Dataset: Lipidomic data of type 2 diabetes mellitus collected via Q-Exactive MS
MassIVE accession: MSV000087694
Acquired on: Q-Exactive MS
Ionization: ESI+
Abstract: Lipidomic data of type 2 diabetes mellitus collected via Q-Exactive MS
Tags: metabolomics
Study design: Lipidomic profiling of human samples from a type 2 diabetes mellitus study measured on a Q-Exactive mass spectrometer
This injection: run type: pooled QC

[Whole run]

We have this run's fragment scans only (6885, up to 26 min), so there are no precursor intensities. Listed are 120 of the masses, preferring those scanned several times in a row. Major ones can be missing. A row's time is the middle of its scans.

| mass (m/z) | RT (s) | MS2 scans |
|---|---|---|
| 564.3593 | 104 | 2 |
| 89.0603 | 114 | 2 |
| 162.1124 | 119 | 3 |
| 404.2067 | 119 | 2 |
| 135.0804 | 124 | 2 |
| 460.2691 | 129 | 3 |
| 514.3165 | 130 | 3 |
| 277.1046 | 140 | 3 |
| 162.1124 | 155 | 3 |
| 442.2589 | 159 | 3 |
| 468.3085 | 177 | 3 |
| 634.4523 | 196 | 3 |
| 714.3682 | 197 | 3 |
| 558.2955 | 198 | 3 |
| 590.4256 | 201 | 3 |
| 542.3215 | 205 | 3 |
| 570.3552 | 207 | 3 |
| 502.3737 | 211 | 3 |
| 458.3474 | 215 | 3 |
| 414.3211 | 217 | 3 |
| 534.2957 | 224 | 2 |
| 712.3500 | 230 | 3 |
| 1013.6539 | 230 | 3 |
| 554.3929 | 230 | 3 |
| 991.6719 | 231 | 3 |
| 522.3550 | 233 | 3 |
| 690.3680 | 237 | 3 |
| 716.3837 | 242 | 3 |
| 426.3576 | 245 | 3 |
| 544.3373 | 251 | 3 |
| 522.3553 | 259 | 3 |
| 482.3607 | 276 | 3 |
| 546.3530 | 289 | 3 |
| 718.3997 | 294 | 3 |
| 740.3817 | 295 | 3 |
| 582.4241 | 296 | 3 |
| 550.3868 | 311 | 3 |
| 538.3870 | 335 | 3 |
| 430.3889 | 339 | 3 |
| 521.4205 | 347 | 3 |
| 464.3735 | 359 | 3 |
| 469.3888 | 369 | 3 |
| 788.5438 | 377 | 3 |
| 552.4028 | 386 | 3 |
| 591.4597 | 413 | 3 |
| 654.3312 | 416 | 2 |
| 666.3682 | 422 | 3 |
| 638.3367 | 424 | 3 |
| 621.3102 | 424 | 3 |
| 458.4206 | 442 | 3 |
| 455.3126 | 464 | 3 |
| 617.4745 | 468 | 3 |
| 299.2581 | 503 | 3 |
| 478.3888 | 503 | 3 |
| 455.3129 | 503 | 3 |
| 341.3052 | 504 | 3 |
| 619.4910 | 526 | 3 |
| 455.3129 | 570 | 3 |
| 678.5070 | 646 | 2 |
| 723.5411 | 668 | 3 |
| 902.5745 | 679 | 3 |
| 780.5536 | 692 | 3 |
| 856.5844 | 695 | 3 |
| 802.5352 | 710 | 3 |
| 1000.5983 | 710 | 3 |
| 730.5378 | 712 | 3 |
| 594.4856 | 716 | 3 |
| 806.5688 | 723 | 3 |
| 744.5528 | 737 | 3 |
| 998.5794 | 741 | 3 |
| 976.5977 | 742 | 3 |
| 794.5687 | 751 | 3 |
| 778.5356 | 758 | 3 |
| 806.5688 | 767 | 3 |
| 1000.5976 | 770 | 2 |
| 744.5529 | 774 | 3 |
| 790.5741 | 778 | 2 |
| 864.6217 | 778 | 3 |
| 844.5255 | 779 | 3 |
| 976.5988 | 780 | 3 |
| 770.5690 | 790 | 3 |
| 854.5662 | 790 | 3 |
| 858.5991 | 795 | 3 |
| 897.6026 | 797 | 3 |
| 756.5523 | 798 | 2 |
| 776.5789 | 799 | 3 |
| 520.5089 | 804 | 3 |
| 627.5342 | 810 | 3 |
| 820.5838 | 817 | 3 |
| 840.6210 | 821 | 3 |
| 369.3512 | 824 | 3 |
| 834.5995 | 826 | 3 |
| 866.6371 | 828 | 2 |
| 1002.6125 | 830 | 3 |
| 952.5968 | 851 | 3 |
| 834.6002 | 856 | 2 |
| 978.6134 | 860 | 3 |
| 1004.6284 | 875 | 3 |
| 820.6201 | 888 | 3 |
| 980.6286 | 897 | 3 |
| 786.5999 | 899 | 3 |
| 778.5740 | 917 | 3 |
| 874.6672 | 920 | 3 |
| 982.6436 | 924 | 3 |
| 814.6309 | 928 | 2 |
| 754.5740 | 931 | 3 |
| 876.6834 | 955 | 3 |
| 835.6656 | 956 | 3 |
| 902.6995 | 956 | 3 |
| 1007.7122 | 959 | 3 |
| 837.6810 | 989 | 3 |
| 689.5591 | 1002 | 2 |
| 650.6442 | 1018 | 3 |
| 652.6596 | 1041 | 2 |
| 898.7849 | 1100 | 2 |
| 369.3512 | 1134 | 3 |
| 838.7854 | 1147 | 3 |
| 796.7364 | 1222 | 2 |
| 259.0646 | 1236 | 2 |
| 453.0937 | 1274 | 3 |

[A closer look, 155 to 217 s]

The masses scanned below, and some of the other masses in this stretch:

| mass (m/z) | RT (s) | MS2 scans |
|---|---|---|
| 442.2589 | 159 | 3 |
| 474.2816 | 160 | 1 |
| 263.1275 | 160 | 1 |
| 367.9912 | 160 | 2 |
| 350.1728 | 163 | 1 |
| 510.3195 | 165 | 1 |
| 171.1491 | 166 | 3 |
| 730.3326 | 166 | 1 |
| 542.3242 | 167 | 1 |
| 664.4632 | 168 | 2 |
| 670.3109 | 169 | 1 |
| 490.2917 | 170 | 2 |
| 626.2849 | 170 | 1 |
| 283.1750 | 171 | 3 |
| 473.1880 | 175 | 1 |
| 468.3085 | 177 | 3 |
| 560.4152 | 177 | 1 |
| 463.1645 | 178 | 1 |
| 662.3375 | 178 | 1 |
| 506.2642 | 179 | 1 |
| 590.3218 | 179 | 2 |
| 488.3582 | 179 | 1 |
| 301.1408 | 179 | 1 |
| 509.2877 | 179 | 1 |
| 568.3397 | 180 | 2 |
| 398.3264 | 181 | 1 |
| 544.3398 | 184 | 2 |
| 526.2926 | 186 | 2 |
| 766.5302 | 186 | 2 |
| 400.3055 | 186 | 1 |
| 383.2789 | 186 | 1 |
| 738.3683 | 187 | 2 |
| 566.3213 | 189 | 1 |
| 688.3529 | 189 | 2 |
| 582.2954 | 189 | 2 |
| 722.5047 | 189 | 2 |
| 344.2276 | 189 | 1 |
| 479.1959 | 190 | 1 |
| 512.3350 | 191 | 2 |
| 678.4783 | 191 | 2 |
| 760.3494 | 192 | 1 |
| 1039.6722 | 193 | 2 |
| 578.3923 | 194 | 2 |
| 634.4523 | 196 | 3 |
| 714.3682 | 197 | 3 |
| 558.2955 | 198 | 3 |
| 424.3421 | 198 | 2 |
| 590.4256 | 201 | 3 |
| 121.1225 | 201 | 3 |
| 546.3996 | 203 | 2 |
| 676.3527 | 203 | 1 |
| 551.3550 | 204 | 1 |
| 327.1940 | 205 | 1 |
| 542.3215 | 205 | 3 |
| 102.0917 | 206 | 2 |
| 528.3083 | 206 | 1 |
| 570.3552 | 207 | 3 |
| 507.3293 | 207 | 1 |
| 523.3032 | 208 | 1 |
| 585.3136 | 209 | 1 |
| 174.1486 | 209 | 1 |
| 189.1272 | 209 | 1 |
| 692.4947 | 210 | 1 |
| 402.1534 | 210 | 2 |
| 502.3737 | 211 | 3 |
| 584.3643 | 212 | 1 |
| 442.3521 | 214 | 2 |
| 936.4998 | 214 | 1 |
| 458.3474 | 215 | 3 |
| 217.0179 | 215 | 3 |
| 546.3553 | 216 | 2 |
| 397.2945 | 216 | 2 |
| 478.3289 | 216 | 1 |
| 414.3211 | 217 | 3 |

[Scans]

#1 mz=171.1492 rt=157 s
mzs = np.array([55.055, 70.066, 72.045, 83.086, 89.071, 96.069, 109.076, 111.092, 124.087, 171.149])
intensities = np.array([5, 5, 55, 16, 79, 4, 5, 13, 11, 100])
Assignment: Ion C9H19N2O+, likely [M+H]+ of C9H18N2O; structure open. (p = 0.91).
Peak formulas, by exact mass:
171.149 = C9H19N2O+ (precursor)
111.092 = C6H11N2+ loss of C3H8O
109.076 = C6H9N2+
89.071 = C3H9N2O+ loss of C6H10
83.086 = C6H11+ loss of C3H8N2O
72.045 = C3H6NO+ loss of C6H13N
70.066 = C4H8N+
55.055 = C4H7+
Chance of each structure for C9H18N2O [M+H]+:
3-Cyclohexyl-1,1-dimethylurea, CN(C)C(=O)NC1CCCCC1 28%
something else 72%

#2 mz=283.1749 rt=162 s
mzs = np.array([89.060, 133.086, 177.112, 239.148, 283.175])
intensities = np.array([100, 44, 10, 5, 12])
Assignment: Putatively Hexaethylene glycol (C12H26O7, [M+H]+): OCCOCCOCCOCCOCCOCCO.
Peak formulas, by exact mass:
283.175 = C12H27O7+ (precursor)
177.112 = C8H17O4+ (piece *CCOCCOCCOCCO)
133.086 = C6H13O3+ (piece *CCOCCOCCO)
89.060 = C4H9O2+ (piece *CCOCCO)

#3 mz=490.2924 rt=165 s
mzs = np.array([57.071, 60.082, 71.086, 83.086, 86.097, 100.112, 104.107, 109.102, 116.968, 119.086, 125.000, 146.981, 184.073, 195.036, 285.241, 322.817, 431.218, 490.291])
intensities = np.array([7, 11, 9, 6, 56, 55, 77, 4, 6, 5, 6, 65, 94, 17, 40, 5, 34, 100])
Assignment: Composition C22H46NNaO7P+; not identified further. (p = 1.00).
Peak formulas, by exact mass:
490.291 = C22H46NNaO7P+ (precursor)
431.218 = C19H37NaO7P+ loss of C3H9N
146.981 = C2H5NaO4P+
119.086 = C9H11+
109.102 = C8H13+
104.107 = C5H14NO+
100.112 = C6H14N+
86.097 = C5H12N+
83.086 = C6H11+
71.086 = C5H11+
60.082 = C3H10N+
57.071 = C4H9+

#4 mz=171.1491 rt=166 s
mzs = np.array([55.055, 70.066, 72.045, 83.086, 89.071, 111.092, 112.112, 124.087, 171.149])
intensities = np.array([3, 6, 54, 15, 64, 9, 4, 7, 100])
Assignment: Ion C9H19N2O+, likely [M+H]+ of C9H18N2O; structure open. (p = 0.91).
Peak formulas, by exact mass:
171.149 = C9H19N2O+ (precursor)
112.112 = C7H14N+ loss of C2H5NO
111.092 = C6H11N2+ loss of C3H8O
89.071 = C3H9N2O+ loss of C6H10
83.086 = C6H11+ loss of C3H8N2O
72.045 = C3H6NO+ loss of C6H13N
70.066 = C4H8N+
55.055 = C4H7+
Chance of each structure for C9H18N2O [M+H]+:
3-Cyclohexyl-1,1-dimethylurea, CN(C)C(=O)NC1CCCCC1 28%
something else 72%

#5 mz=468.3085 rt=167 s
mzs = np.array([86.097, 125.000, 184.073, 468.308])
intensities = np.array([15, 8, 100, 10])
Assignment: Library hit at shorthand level: LPC 14:0 | C22H46NO7P | [M+H]+.
Peak formulas, by exact mass:
468.308 = C22H47NO7P+ (precursor)
184.073 = C5H15NO4P+
125.000 = C2H6O4P+
86.097 = C5H12N+

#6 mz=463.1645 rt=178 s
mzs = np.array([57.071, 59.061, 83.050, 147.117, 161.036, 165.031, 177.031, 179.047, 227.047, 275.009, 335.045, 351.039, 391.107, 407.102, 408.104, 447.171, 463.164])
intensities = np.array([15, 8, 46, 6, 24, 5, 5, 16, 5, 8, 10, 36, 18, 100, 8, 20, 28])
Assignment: Ion C20H33O8P2+, likely [M+H]+ of C20H32O8P2; structure open.

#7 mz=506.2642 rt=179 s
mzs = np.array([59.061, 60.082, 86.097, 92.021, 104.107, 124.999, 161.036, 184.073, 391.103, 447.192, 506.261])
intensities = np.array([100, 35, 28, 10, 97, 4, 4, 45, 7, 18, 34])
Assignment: Elutes with scan 5, and together they fit one molecule, C22H46NO7P, as [M+H]+ there and [M+K]+ here. So this ion is probably C22H46KNO7P+.
Peak formulas, by exact mass:
506.261 = C22H46KNO7P+ (precursor)
447.192 = C19H37KO7P+ loss of C3H9N
104.107 = C5H14NO+
86.097 = C5H12N+
60.082 = C3H10N+

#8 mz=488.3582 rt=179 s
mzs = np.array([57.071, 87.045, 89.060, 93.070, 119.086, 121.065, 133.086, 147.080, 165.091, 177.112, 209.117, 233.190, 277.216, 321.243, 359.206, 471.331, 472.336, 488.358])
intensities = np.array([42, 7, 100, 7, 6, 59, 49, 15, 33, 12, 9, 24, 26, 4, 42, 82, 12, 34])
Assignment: [M+NH4]+ of C26H46O7, probably CC(C)(C)CC(C)(C)c1ccc(OCCOCCOCCOCCOCCOCCO)cc1. (p = 0.78).
Peak formulas, by exact mass:
488.358 = C26H50NO7+ (precursor)
209.117 = C12H17O3+
165.091 = C10H13O2+
147.080 = C10H11O+
121.065 = C8H9O+
119.086 = C9H11+
93.070 = C7H9+
87.045 = C4H7O2+
57.071 = C4H9+ (piece *C(C)(C)C)
Chance of each structure for C26H46O7 [M+NH4]+:
CC(C)(C)CC(C)(C)c1ccc(OCCOCCOCCOCCOCCOCCO)cc1 78%
something else 22%

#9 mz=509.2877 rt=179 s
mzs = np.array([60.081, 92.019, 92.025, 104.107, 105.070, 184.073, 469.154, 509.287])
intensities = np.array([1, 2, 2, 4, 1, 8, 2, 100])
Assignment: Appears at about the same time as scan 8, and the two masses fit one molecule, C26H46O7, as [M+NH4]+ there and [M+K]+ here. Going by this scan only: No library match. No confident formula. Fragments with one fitting formula: 105.070 C8H9+, 104.107 C5H14NO+, 92.025 C4H2N3+, 60.081 C3H10N+.

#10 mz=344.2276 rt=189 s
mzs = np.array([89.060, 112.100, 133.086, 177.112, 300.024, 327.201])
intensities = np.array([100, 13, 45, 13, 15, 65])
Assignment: C14H30O8, seen as [M+NH4]+; assigned to heptaethylene glycol, OCCOCCOCCOCCOCCOCCOCCO. (p = 0.94). Class: Organooxygen compounds.
Peak formulas, by exact mass:
327.201 = C14H31O8+ loss of NH3
177.112 = C8H17O4+ (piece *CCOCCOCCOCCO)
133.086 = C6H13O3+ (piece *CCOCCOCCO)
89.060 = C4H9O2+ (piece *CCOCCO)
Chance of each structure for C14H30O8 [M+NH4]+:
heptaethylene glycol, OCCOCCOCCOCCOCCOCCOCCO 94%
something else 6%

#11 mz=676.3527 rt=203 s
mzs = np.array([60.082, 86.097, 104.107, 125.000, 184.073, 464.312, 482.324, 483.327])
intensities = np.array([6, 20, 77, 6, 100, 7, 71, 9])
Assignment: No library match. No confident formula. Fragments with one fitting formula: 104.107 C5H14NO+, 86.097 C5H12N+.

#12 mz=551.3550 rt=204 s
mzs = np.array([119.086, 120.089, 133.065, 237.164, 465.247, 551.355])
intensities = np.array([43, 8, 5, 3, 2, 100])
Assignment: Tentative composition C29H52NaO8+. This ion alone may not settle the call. (p = 0.69).
Peak formulas, by exact mass:
551.355 = C29H52NaO8+ (precursor)
465.247 = C23H38NaO8+ loss of C6H14
237.164 = C18H21+
133.065 = C9H9O+
119.086 = C9H11+

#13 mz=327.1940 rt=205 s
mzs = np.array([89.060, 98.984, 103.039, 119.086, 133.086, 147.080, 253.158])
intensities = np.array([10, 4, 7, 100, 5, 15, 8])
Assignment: Tentative composition C21H27O3+. (p = 0.79).
Peak formulas, by exact mass:
147.080 = C10H11O+
119.086 = C9H11+
103.039 = C4H7O3+

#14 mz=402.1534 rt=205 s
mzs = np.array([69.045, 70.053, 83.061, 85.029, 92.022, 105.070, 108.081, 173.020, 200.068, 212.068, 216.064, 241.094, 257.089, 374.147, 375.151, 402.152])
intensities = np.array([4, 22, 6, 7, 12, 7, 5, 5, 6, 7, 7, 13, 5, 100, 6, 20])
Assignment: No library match. No confident formula. Fragments with one fitting formula: 105.070 C8H9+, 85.029 C4H5O2+, 83.061 C4H7N2+.

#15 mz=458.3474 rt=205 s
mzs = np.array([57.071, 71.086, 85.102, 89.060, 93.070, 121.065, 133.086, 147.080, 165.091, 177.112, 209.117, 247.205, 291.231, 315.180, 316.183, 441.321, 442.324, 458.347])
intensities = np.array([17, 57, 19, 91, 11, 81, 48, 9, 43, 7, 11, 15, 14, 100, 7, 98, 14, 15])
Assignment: Tentatively CCCCCCC(C)(C)c1ccc(OCCOCCOCCOCCOCCO)cc1 or a related isomer (C25H44O6, [M+NH4]+). (p = 0.52).
Peak formulas, by exact mass:
458.347 = C25H48NO6+ (precursor)
315.180 = C16H27O6+
165.091 = C10H13O2+
147.080 = C10H11O+
121.065 = C8H9O+
93.070 = C7H9+
85.102 = C6H13+
71.086 = C5H11+
57.071 = C4H9+
Chance of each structure for C25H44O6 [M+NH4]+:
CCCCCCC(C)(C)c1ccc(OCCOCCOCCOCCOCCO)cc1 40%
CCCCCCCCCc1ccc(OCCOCCOCCOCCOCCO)cc1 12%
CCC(C)CCC(CC)c1ccc(OCCOCCOCCOCCOCCO)cc1 3%
something else 45%

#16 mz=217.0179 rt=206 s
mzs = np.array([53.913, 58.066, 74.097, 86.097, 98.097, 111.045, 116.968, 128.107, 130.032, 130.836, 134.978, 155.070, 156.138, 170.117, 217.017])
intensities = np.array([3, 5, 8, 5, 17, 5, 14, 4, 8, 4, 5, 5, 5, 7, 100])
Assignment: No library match. No confident formula. Fragments with one fitting formula: 111.045 C6H7O2+.

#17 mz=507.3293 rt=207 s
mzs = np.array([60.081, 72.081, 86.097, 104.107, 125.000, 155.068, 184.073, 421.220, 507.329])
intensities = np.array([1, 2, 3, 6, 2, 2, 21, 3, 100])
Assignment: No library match. No confident formula. Fragments with one fitting formula: 104.107 C5H14NO+, 86.097 C5H12N+, 72.081 C4H10N+.

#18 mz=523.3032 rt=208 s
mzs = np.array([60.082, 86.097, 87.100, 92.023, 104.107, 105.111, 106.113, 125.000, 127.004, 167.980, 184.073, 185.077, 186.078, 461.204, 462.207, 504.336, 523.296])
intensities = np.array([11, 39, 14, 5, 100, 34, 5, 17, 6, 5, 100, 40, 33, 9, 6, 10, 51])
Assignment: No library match. No confident formula. Fragments with one fitting formula: 104.107 C5H14NO+, 86.097 C5H12N+.

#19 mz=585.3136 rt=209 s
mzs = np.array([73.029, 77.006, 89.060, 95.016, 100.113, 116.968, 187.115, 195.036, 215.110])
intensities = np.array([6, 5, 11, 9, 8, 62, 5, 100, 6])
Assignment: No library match. No confident formula. Fragments with one fitting formula: 100.113 C6H14N+, 89.060 C4H9O2+, 73.029 C3H5O2+.

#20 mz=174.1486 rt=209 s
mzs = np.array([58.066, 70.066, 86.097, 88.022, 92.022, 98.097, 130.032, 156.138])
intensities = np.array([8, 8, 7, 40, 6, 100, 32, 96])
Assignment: Composition C9H20NO2+; not identified further. (p = 1.00).
Peak formulas, by exact mass:
156.138 = C9H18NO+ loss of H2O
98.097 = C6H12N+ loss of C3H8O2
86.097 = C5H12N+ loss of C4H8O2
70.066 = C4H8N+
58.066 = C3H8N+

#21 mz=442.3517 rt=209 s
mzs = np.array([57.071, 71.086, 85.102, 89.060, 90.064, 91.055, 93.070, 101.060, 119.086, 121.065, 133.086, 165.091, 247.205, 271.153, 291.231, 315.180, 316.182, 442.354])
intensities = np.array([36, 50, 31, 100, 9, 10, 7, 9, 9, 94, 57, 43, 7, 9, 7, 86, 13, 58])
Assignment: Ion C25H48NO5+, likely [M+NH4]+ of C25H44O5; structure open. (p = 0.89).
Peak formulas, by exact mass:
442.354 = C25H48NO5+ (precursor)
165.091 = C10H13O2+
121.065 = C8H9O+
119.086 = C9H11+
101.060 = C5H9O2+
93.070 = C7H9+
91.055 = C7H7+
85.102 = C6H13+
71.086 = C5H11+
57.071 = C4H9+

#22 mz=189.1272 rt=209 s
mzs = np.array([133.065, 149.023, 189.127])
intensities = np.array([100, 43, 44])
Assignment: Tentative composition C13H17O+. This spectrum alone may not be enough to confirm it. (p = 0.78).
Peak formulas, by exact mass:
189.127 = C13H17O+ (precursor)
133.065 = C9H9O+ loss of C4H8

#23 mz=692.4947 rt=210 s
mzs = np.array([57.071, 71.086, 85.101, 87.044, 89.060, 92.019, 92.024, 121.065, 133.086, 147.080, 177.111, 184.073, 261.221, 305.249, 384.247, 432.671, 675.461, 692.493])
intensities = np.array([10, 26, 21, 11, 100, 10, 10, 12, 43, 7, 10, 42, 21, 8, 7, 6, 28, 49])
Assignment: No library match. No confident formula. Fragments with one fitting formula: 121.065 C8H9O+, 92.024 C4H2N3+, 89.060 C4H9O2+, 87.044 C4H7O2+, 85.101 C6H13+, 71.086 C5H11+.

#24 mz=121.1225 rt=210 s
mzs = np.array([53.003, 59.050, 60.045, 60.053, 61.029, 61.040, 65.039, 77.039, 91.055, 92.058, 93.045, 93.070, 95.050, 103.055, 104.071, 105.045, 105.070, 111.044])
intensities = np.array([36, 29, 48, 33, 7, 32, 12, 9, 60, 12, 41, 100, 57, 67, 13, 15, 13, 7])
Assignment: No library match. No confident formula.

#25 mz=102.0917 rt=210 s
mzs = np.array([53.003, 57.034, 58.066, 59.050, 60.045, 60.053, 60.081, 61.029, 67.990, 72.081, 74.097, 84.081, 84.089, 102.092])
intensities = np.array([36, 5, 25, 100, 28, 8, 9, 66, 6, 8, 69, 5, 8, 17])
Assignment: Tentative composition C5H12NO+. Possibly formed in the source. (p = 0.90).
Peak formulas, by exact mass:
102.092 = C5H12NO+ (precursor)
84.081 = C5H10N+ loss of H2O
74.097 = C4H12N+ loss of CO
72.081 = C4H10N+ loss of CH2O
60.081 = C3H10N+ loss of C2H2O
60.045 = C2H6NO+ loss of C3H6
59.050 = C3H7O+ loss of C2H5N
58.066 = C3H8N+ loss of C2H4O
57.034 = C3H5O+ loss of C2H7N

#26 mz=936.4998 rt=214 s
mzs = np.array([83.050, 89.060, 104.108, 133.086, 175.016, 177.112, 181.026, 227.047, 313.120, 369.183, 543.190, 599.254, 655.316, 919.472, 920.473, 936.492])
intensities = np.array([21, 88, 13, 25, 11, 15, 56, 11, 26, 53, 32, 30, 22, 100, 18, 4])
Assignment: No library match. No confident formula. Fragments with one fitting formula: 133.086 C6H13O3+, 104.108 C5H14NO+, 89.060 C4H9O2+, 83.050 C5H7O+.

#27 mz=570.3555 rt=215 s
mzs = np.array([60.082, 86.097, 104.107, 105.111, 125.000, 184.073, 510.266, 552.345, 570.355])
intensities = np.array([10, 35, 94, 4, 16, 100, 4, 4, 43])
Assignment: Composition C30H53NO7P+; not identified further. (p = 1.00).
Peak formulas, by exact mass:
570.355 = C30H53NO7P+ (precursor)
552.345 = C30H51NO6P+ loss of H2O
184.073 = C5H15NO4P+
125.000 = C2H6O4P+
104.107 = C5H14NO+
86.097 = C5H12N+
60.082 = C3H10N+

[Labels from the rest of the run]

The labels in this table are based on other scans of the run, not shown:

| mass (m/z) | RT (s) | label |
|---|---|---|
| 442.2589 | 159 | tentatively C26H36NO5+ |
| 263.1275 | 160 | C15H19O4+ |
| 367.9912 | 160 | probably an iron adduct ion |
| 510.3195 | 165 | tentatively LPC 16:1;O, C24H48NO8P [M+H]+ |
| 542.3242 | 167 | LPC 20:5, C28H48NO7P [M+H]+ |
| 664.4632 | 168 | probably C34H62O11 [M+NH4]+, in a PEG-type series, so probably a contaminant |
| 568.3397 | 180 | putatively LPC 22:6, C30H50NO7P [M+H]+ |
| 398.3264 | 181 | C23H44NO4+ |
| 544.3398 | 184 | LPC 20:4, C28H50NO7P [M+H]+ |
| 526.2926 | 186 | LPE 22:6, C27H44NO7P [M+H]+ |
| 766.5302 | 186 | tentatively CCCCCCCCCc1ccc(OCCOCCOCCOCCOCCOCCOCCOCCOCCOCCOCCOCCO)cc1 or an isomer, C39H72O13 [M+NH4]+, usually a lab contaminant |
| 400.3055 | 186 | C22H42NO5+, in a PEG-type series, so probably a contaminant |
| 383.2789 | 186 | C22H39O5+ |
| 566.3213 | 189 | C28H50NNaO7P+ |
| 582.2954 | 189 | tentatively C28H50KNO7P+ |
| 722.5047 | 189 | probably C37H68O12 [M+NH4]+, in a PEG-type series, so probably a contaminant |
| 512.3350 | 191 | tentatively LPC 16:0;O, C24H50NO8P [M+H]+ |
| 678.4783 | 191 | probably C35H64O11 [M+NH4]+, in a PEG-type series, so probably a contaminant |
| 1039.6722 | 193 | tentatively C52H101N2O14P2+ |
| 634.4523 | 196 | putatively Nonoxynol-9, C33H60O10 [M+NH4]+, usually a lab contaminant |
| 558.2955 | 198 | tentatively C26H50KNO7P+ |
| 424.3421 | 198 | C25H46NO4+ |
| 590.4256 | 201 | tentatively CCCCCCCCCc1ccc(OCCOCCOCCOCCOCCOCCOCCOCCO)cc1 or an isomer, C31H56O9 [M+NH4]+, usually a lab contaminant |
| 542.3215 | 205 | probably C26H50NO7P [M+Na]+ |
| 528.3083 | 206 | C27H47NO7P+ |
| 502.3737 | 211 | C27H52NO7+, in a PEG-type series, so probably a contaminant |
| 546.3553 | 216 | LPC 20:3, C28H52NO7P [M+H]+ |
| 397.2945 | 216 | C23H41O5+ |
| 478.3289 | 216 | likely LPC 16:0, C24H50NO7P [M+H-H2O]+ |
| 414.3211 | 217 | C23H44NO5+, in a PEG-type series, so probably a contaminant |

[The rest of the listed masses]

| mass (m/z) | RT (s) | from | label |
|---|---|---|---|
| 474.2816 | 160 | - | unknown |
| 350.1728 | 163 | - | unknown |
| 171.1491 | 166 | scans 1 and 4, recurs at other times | probably C9H18N2O [M+H]+ (perhaps background, or a peak's tail) |
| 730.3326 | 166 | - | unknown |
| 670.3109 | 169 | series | probably a PEG-type polymer or detergent, in a series 44.026 Da apart in neutral mass |
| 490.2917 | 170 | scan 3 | C22H46NNaO7P+ |
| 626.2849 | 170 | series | probably a PEG-type polymer or detergent, in a series 44.026 Da apart in neutral mass |
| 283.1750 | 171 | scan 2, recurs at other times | putatively Hexaethylene glycol, C12H26O7 [M+H]+, usually a lab contaminant (perhaps background, or a peak's tail) |
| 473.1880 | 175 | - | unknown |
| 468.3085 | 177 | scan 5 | putatively LPC 14:0, C22H46NO7P [M+H]+ |
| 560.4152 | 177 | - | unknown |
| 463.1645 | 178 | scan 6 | probably C20H32O8P2 [M+H]+ |
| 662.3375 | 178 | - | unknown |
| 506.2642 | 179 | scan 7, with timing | probably [M+K]+ of the molecule that gives 468.3085 (putatively LPC 14:0) |
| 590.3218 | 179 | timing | probably [M+Na]+ of the molecule that gives 568.3397 (putatively LPC 22:6) |
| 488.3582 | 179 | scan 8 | likely CC(C)(C)CC(C)(C)c1ccc(OCCOCCOCCOCCOCCOCCO)cc1, C26H46O7 [M+NH4]+, usually a lab contaminant |
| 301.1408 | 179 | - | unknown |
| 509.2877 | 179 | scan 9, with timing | probably [M+K]+ of the molecule that gives 488.3582 (C26H46O7), usually a lab contaminant |
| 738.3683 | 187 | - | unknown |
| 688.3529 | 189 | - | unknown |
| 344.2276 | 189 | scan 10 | heptaethylene glycol, C14H30O8 [M+NH4]+, usually a lab contaminant |
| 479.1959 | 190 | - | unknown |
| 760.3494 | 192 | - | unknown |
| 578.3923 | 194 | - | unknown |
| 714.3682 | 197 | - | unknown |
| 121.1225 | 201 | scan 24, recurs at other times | unknown (perhaps background, or a peak's tail) |
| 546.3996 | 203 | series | probably a PEG-type polymer or detergent, in a series 44.026 Da apart in neutral mass |
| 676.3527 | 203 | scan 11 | unknown |
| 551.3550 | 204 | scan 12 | tentatively C29H52NaO8+ |
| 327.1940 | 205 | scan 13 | tentatively C21H27O3+ |
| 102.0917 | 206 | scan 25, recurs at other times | tentatively C5H12NO+ (perhaps background, or a peak's tail) |
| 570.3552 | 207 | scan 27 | C30H53NO7P+ |
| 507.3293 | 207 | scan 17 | unknown |
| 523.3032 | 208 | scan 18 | unknown |
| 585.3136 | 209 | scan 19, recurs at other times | unknown (perhaps background, or a peak's tail) |
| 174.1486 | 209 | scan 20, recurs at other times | C9H20NO2+ (perhaps background, or a peak's tail) |
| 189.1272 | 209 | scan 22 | tentatively C13H17O+ |
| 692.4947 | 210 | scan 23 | unknown |
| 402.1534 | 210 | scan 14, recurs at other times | unknown (perhaps background, or a peak's tail) |
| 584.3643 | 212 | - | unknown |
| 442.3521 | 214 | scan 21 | probably C25H44O5 [M+NH4]+ |
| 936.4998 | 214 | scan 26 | unknown |
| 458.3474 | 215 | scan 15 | tentatively CCCCCCC(C)(C)c1ccc(OCCOCCOCCOCCOCCO)cc1 or an isomer, C25H44O6 [M+NH4]+, usually a lab contaminant |
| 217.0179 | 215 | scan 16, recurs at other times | unknown (perhaps background, or a peak's tail) |

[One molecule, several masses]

- At 177 s, 2 masses probably come from one molecule, putatively LPC 14:0 (C22H46NO7P): 468.3085 [M+H]+ and 506.2642 [M+K]+.
- At 179 s, 2 masses probably come from one molecule, likely CC(C)(C)CC(C)(C)c1ccc(OCCOCCOCCOCCOCCOCCO)cc1 (C26H46O7), usually a lab contaminant: 488.3582 [M+NH4]+ and 509.2877 [M+K]+.
- At 180 s, 2 masses probably come from one molecule, putatively LPC 22:6 (C30H50NO7P): 568.3397 [M+H]+ and 590.3218 [M+Na]+.